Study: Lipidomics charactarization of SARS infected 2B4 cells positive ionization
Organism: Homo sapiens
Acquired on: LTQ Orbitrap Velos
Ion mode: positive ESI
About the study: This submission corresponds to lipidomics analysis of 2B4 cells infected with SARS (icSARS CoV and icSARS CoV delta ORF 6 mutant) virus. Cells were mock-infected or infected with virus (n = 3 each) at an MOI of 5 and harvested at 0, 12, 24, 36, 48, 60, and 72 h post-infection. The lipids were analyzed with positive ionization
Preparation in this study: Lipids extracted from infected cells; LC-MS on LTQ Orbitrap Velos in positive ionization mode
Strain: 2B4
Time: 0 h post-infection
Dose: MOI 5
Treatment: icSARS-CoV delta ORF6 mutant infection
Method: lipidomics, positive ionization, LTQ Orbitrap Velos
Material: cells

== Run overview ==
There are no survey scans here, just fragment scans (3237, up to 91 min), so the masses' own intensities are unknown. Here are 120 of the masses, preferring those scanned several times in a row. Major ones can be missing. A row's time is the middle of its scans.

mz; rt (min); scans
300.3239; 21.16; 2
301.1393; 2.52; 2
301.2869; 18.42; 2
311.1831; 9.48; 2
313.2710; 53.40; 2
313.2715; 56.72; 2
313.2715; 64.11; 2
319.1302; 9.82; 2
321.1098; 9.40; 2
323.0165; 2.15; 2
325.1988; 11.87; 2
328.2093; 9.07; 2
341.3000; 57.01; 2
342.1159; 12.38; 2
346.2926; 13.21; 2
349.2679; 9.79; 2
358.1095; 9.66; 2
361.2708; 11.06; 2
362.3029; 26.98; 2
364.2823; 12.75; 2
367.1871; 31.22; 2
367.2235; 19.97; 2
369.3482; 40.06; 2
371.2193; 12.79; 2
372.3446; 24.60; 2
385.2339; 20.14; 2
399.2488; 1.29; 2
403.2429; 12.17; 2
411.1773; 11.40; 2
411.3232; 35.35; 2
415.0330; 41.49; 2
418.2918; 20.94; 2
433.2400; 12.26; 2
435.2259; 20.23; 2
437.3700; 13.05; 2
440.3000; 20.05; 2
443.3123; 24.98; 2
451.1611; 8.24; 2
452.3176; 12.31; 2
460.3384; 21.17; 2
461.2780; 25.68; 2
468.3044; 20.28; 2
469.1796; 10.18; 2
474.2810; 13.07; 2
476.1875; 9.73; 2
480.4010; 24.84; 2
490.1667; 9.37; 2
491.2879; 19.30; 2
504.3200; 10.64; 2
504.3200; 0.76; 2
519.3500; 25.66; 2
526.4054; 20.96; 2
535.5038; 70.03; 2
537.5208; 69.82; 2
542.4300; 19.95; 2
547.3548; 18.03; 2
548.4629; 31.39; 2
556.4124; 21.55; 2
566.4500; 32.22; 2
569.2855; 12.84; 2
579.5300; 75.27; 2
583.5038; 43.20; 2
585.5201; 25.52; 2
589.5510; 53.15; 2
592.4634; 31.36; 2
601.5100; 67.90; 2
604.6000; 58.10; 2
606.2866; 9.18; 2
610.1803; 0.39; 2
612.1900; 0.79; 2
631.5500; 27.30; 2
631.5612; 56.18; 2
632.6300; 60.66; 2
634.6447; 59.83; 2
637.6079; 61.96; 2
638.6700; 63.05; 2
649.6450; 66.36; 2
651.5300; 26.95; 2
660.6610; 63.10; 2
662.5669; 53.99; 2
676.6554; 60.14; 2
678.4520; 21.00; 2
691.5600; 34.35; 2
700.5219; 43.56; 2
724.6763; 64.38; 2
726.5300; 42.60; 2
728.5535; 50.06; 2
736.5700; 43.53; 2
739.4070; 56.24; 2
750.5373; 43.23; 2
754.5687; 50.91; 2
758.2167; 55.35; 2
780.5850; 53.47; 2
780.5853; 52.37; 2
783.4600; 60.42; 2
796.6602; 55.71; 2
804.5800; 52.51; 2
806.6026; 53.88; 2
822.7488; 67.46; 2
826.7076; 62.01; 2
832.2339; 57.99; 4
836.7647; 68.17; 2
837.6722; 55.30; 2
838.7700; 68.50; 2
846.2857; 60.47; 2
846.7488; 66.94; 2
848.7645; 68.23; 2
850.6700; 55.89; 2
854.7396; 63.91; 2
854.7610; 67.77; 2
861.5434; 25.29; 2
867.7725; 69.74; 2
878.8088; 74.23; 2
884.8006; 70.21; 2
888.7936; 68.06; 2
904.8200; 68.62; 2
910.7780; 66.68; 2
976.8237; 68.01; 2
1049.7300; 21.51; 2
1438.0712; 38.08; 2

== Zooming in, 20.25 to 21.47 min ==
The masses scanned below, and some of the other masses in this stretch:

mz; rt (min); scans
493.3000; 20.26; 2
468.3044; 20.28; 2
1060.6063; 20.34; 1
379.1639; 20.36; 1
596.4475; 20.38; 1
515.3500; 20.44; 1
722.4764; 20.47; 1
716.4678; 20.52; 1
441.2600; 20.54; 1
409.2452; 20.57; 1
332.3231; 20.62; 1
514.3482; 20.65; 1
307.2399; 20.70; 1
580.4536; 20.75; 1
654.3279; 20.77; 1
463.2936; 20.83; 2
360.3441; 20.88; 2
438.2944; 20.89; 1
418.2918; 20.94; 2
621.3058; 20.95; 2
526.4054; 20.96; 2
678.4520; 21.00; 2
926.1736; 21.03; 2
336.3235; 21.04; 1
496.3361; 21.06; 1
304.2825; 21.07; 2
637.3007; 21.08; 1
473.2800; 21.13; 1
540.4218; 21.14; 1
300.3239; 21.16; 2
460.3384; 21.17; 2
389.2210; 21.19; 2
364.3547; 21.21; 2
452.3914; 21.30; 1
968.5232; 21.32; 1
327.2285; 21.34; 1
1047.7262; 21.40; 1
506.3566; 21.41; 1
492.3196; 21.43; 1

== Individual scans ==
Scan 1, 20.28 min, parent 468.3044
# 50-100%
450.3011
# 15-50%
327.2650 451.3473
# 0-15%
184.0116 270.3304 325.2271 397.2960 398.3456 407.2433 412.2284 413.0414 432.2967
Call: Tentative composition C22H47NO7P+. This scan alone may not settle the call.

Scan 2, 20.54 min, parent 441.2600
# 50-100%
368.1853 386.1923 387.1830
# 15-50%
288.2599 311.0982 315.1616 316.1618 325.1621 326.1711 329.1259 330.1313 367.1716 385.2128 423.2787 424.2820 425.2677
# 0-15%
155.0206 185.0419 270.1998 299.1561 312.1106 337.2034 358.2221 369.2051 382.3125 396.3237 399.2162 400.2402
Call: Ion formula C27H37O5+; adduct and structure open. This scan alone may not settle the call. Some main peaks are unassigned, so the spectrum may be mixed.

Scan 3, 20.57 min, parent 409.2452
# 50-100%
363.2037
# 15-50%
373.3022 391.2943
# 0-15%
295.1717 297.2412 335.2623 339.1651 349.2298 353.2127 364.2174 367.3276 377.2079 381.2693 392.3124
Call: Ion formula C25H33N2O3+; adduct and structure open.
Peaks: 363.2037: C23H27N2O2+ loss of C2H6O

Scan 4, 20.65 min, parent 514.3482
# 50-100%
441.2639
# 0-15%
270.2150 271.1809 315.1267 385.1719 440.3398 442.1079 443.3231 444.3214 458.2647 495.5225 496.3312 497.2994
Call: Tentative composition C31H48NO5+. This scan alone may not settle the call.

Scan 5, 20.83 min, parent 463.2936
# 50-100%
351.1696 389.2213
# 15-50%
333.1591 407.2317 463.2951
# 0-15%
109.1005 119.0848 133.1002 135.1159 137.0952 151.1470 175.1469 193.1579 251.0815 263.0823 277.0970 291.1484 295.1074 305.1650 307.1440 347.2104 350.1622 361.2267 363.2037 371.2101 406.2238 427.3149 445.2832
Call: Losses from the precursor: H2O to 445.2832, C4H8 to 407.2317. Ranked ion formulas (unconfirmed): C27H44O4P+, score 0.57. If right, neutral C27H43O4P, [M+H]+. Under C27H44O4P+: assigned product ions: 445.2832 C27H42O3P+, 407.2317 C23H36O4P+, 389.2213 C23H34O3P+, 351.1696 C19H28O4P+, 333.1591 C19H26O3P+, 307.1440 C17H24O3P+, 295.1074 C15H20O4P+, 277.0970 C15H18O3P+, 175.1469 C13H19+, 137.0952 C9H13O+. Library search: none.

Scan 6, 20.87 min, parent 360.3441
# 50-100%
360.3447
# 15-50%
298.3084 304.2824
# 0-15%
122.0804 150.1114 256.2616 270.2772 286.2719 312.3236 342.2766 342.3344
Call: Ion formula C21H46NO3+; adduct and structure open.
Peaks: 360.3447: C21H46NO3+ precursor; 342.3344: C21H44NO2+ loss of H2O; 304.2824: C17H38NO3+ loss of C4H8; 298.3084: C19H40NO+ loss of C2H6O2; 270.2772: C17H36NO+ loss of C4H10O2; 256.2616: C16H34NO+ loss of C5H12O2; 122.0804: C4H12NO3+
Candidates for C21H45NO3 [M+H]+, with the chance of each: 12% CCCCCCCCCCCCCCCCC[N+]([O-])(CCO)CCO (in silico); 88% something else

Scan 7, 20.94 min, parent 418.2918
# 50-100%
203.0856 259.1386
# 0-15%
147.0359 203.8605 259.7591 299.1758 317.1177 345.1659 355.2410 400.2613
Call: Ion formula C25H40NO4+; adduct and structure open. This scan alone may not settle the call.

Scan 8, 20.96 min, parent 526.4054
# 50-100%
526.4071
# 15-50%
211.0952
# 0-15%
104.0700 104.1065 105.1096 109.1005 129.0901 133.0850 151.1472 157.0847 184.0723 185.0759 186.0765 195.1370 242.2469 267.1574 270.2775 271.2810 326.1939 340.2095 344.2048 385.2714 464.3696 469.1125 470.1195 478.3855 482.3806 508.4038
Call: Low-mass fragments fit 104.1065 C5H14NO+, 104.0700 C4H10NO2+. No formula scored well. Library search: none.

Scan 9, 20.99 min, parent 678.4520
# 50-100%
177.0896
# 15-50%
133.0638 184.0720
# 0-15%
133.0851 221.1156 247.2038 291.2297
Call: Tentative composition C38H64NO9+.
Peaks: 291.2297: C19H31O2+; 177.0896: C11H13O2+; 133.0638: C9H9O+

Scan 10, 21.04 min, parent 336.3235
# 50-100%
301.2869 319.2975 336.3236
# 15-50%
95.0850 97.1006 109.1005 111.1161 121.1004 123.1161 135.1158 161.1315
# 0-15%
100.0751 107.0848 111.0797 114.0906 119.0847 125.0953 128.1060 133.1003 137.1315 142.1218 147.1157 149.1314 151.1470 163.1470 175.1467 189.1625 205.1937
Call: Tentatively the lipid FA 22:2 amide (C22H41NO, [M+H]+).
Peaks: 336.3236: C22H42NO+ precursor; 319.2975: C22H39O+ loss of NH3; 301.2869: C22H37+ loss of H2O + NH3; 205.1937: C15H25+ loss of C7H17NO; 175.1467: C13H19+; 163.1470: C12H19+ loss of C10H23NO; 161.1315: C12H17+; 151.1470: C11H19+ loss of C11H23NO; 149.1314: C11H17+ loss of C11H25NO; 147.1157: C11H15+; 142.1218: C8H16NO+ loss of C14H26; 137.1315: C10H17+ loss of C12H25NO; 135.1158: C10H15+; 133.1003: C10H13+; 128.1060: C7H14NO+; 125.0953: C8H13O+; 123.1161: C9H15+; 121.1004: C9H13+; 119.0847: C9H11+; 114.0906: C6H12NO+; 111.1161: C8H15+; 111.0797: C7H11O+; 109.1005: C8H13+; 107.0848: C8H11+; 100.0751: C5H10NO+; 97.1006: C7H13+; 95.0850: C7H11+

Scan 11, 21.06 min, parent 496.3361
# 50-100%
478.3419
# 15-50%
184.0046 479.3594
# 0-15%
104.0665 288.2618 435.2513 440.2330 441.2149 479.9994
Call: Ion formula C24H51NO7P+; adduct and structure open. This scan alone may not settle the call. Some main peaks are unassigned, so the spectrum may be mixed.

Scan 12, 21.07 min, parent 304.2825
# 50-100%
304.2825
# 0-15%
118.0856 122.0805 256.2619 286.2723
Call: Tentatively N,N-bis(2-hydroxyethyl)tridecan-1-amine oxide, CCCCCCCCCCCCC[N+]([O-])(CCO)CCO or a related isomer (C17H37NO3, [M+H]+). Class: Organonitrogen compounds.
Peaks: 304.2825: C17H38NO3+ precursor; 286.2723: C17H36NO2+ loss of H2O; 256.2619: C16H34NO+ loss of CH4O2; 122.0805: C4H12NO3+ loss of C13H26; 118.0856: C5H12NO2+ loss of C12H26O
Candidates for C17H37NO3 [M+H]+, with the chance of each: 39% N,N-bis(2-hydroxyethyl)tridecan-1-amine oxide, CCCCCCCCCCCCC[N+]([O-])(CCO)CCO; 61% something else

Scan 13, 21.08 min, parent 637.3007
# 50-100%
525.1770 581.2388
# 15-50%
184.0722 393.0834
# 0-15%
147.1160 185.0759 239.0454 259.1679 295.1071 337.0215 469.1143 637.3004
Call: Tentatively CC(C)(C)c1ccc(OP2(=O)OCC3(CO2)COP(=O)(Oc2ccc(C(C)(C)C)cc2C(C)(C)C)OC3)c(C(C)(C)C)c1 (C33H50O8P2, [M+H]+). This scan alone may not settle the call.
Peaks: 637.3004: C33H51O8P2+ precursor; 581.2388: C29H43O8P2+ loss of C4H8; 525.1770: C25H35O8P2+ loss of C8H16; 469.1143: C21H27O8P2+ loss of C12H24; 393.0834: C15H23O8P2+; 337.0215: C11H15O8P2+; 259.1679: C17H23O2+
Candidates for C33H50O8P2 [M+H]+, with the chance of each: 59% CC(C)(C)c1ccc(OP2(=O)OCC3(CO2)COP(=O)(Oc2ccc(C(C)(C)C)cc2C(C)(C)C)OC3)c(C(C)(C)C)c1; 41% something else

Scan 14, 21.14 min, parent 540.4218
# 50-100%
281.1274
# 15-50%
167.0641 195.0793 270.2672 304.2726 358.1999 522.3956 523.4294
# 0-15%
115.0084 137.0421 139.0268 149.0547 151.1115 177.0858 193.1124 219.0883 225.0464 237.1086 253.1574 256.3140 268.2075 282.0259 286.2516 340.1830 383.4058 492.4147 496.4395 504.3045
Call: Tentative composition C31H58NO6+.

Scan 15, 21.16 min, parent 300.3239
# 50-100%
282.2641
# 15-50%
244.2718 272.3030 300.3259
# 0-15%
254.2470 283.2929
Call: Ion formula C19H42NO+; adduct and structure open. This scan alone may not settle the call. Some main peaks are unassigned, so the spectrum may be mixed.

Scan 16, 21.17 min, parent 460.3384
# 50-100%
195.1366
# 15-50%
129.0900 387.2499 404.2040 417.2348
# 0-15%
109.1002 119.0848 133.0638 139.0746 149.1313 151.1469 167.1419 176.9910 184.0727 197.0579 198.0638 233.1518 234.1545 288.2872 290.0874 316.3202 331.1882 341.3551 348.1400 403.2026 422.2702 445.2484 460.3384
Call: Tentative composition C28H46NO4+. This scan alone may not settle the call.
Peaks: 460.3384: C28H46NO4+ precursor; 387.2499: C24H35O4+ loss of C4H11N; 331.1882: C20H27O4+ loss of C8H19N; 195.1366: C12H19O2+; 129.0900: C7H13O2+; 119.0848: C9H11+
Candidates for C28H42O4 [M+NH4]+, with the chance of each: 13% CC(C)(C)c1cc(OOc2cc(C(C)(C)C)c(O)c(C(C)(C)C)c2)cc(C(C)(C)C)c1O; 87% something else

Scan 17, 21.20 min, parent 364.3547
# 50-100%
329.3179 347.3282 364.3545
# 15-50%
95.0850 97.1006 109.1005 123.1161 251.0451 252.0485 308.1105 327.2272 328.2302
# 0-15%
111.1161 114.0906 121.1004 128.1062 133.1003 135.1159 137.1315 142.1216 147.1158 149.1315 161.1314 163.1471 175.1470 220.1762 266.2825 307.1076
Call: Ion formula C24H46NO+; adduct and structure open.
Peaks: 364.3545: C24H46NO+ precursor; 347.3282: C24H43O+ loss of NH3; 329.3179: C24H41+ loss of H2O + NH3; 266.2825: C18H36N+ loss of C6H10O; 175.1470: C13H19+; 163.1471: C12H19+; 161.1314: C12H17+; 149.1315: C11H17+; 147.1158: C11H15+; 142.1216: C8H16NO+; 137.1315: C10H17+; 135.1159: C10H15+; 133.1003: C10H13+; 128.1062: C7H14NO+; 123.1161: C9H15+; 121.1004: C9H13+; 114.0906: C6H12NO+; 111.1161: C8H15+; 109.1005: C8H13+; 97.1006: C7H13+; 95.0850: C7H11+

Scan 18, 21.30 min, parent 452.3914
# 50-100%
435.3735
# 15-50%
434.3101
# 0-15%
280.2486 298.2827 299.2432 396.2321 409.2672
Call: Tentative composition C24H54NO6+. This scan alone may not settle the call. Some main peaks are unassigned, so the spectrum may be mixed.

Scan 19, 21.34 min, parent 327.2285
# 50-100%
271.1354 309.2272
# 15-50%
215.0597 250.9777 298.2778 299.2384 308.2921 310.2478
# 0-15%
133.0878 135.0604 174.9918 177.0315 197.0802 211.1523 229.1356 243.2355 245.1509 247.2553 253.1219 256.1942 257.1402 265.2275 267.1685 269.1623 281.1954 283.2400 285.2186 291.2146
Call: Tentative composition C22H31O2+. This scan alone may not settle the call. Some main peaks are unassigned, so the spectrum may be mixed.

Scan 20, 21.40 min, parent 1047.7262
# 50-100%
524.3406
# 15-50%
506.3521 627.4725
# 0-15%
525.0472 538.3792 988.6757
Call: Ion formula C52H109N2O14P2+; adduct and structure open. This scan alone may not settle the call. Some main peaks are unassigned, so the spectrum may be mixed.

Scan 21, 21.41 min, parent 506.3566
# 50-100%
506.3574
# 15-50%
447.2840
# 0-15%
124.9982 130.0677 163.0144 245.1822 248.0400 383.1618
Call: Tentative composition C26H53NO6P+. This scan alone may not settle the call.
Peaks: 506.3574: C26H53NO6P+ precursor; 447.2840: C23H44O6P+ loss of C3H9N; 163.0144: C5H8O4P+; 124.9982: C2H6O4P+

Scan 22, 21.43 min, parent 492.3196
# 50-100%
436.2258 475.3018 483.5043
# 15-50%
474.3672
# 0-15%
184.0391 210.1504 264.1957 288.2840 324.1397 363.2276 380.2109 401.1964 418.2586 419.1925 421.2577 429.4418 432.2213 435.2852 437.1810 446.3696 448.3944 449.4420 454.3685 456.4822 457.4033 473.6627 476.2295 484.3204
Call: Tentative composition C28H47NO4P+. This ion alone may not settle the call. Some main peaks are unassigned, so the spectrum may be mixed.

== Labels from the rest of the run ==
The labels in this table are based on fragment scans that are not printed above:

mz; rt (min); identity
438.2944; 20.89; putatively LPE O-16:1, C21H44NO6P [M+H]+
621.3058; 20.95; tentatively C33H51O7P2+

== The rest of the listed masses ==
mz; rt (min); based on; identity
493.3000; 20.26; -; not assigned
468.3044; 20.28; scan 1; tentatively C22H47NO7P+
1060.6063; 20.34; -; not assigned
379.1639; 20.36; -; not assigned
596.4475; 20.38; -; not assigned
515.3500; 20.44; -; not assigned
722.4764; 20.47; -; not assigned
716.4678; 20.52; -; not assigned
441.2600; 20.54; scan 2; probably C27H37O5+ (the spectrum may be mixed)
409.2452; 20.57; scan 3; C25H33N2O3+
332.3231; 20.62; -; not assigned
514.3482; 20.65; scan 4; tentatively C31H48NO5+
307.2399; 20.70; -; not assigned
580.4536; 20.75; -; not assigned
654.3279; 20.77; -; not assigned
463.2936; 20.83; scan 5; not assigned
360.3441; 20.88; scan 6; C21H46NO3+
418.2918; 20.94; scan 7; probably C25H40NO4+
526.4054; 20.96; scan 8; not assigned
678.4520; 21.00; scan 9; tentatively C38H64NO9+
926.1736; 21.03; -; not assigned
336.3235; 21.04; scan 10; tentatively FA 22:2 amide, C22H41NO [M+H]+, usually a lab contaminant
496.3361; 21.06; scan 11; probably C24H51NO7P+ (the spectrum may be mixed)
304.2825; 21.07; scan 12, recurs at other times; tentatively N,N-bis(2-hydroxyethyl)tridecan-1-amine oxide or an isomer, C17H37NO3 [M+H]+, usually a lab contaminant (perhaps background, or a peak's tail)
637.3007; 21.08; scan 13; tentatively CC(C)(C)c1ccc(OP2(=O)OCC3(CO2)COP(=O)(Oc2ccc(C(C)(C)C)cc2C(C)(C)C)OC3)c(C(C)(C)C)c1, C33H50O8P2 [M+H]+, usually a lab contaminant
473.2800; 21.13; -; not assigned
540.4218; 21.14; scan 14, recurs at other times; tentatively C31H58NO6+ (perhaps background, or a peak's tail)
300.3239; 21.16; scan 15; probably C19H42NO+ (the spectrum may be mixed)
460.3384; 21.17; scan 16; tentatively C28H46NO4+
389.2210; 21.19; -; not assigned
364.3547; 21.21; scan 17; C24H46NO+
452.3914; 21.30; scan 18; tentatively C24H54NO6+ (the spectrum may be mixed)
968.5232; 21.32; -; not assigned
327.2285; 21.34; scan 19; tentatively C22H31O2+ (the spectrum may be mixed)
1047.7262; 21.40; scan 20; probably C52H109N2O14P2+ (the spectrum may be mixed)
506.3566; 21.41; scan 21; tentatively C26H53NO6P+
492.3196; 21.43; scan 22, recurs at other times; tentatively C28H47NO4P+ (the spectrum may be mixed) (perhaps background, or a peak's tail)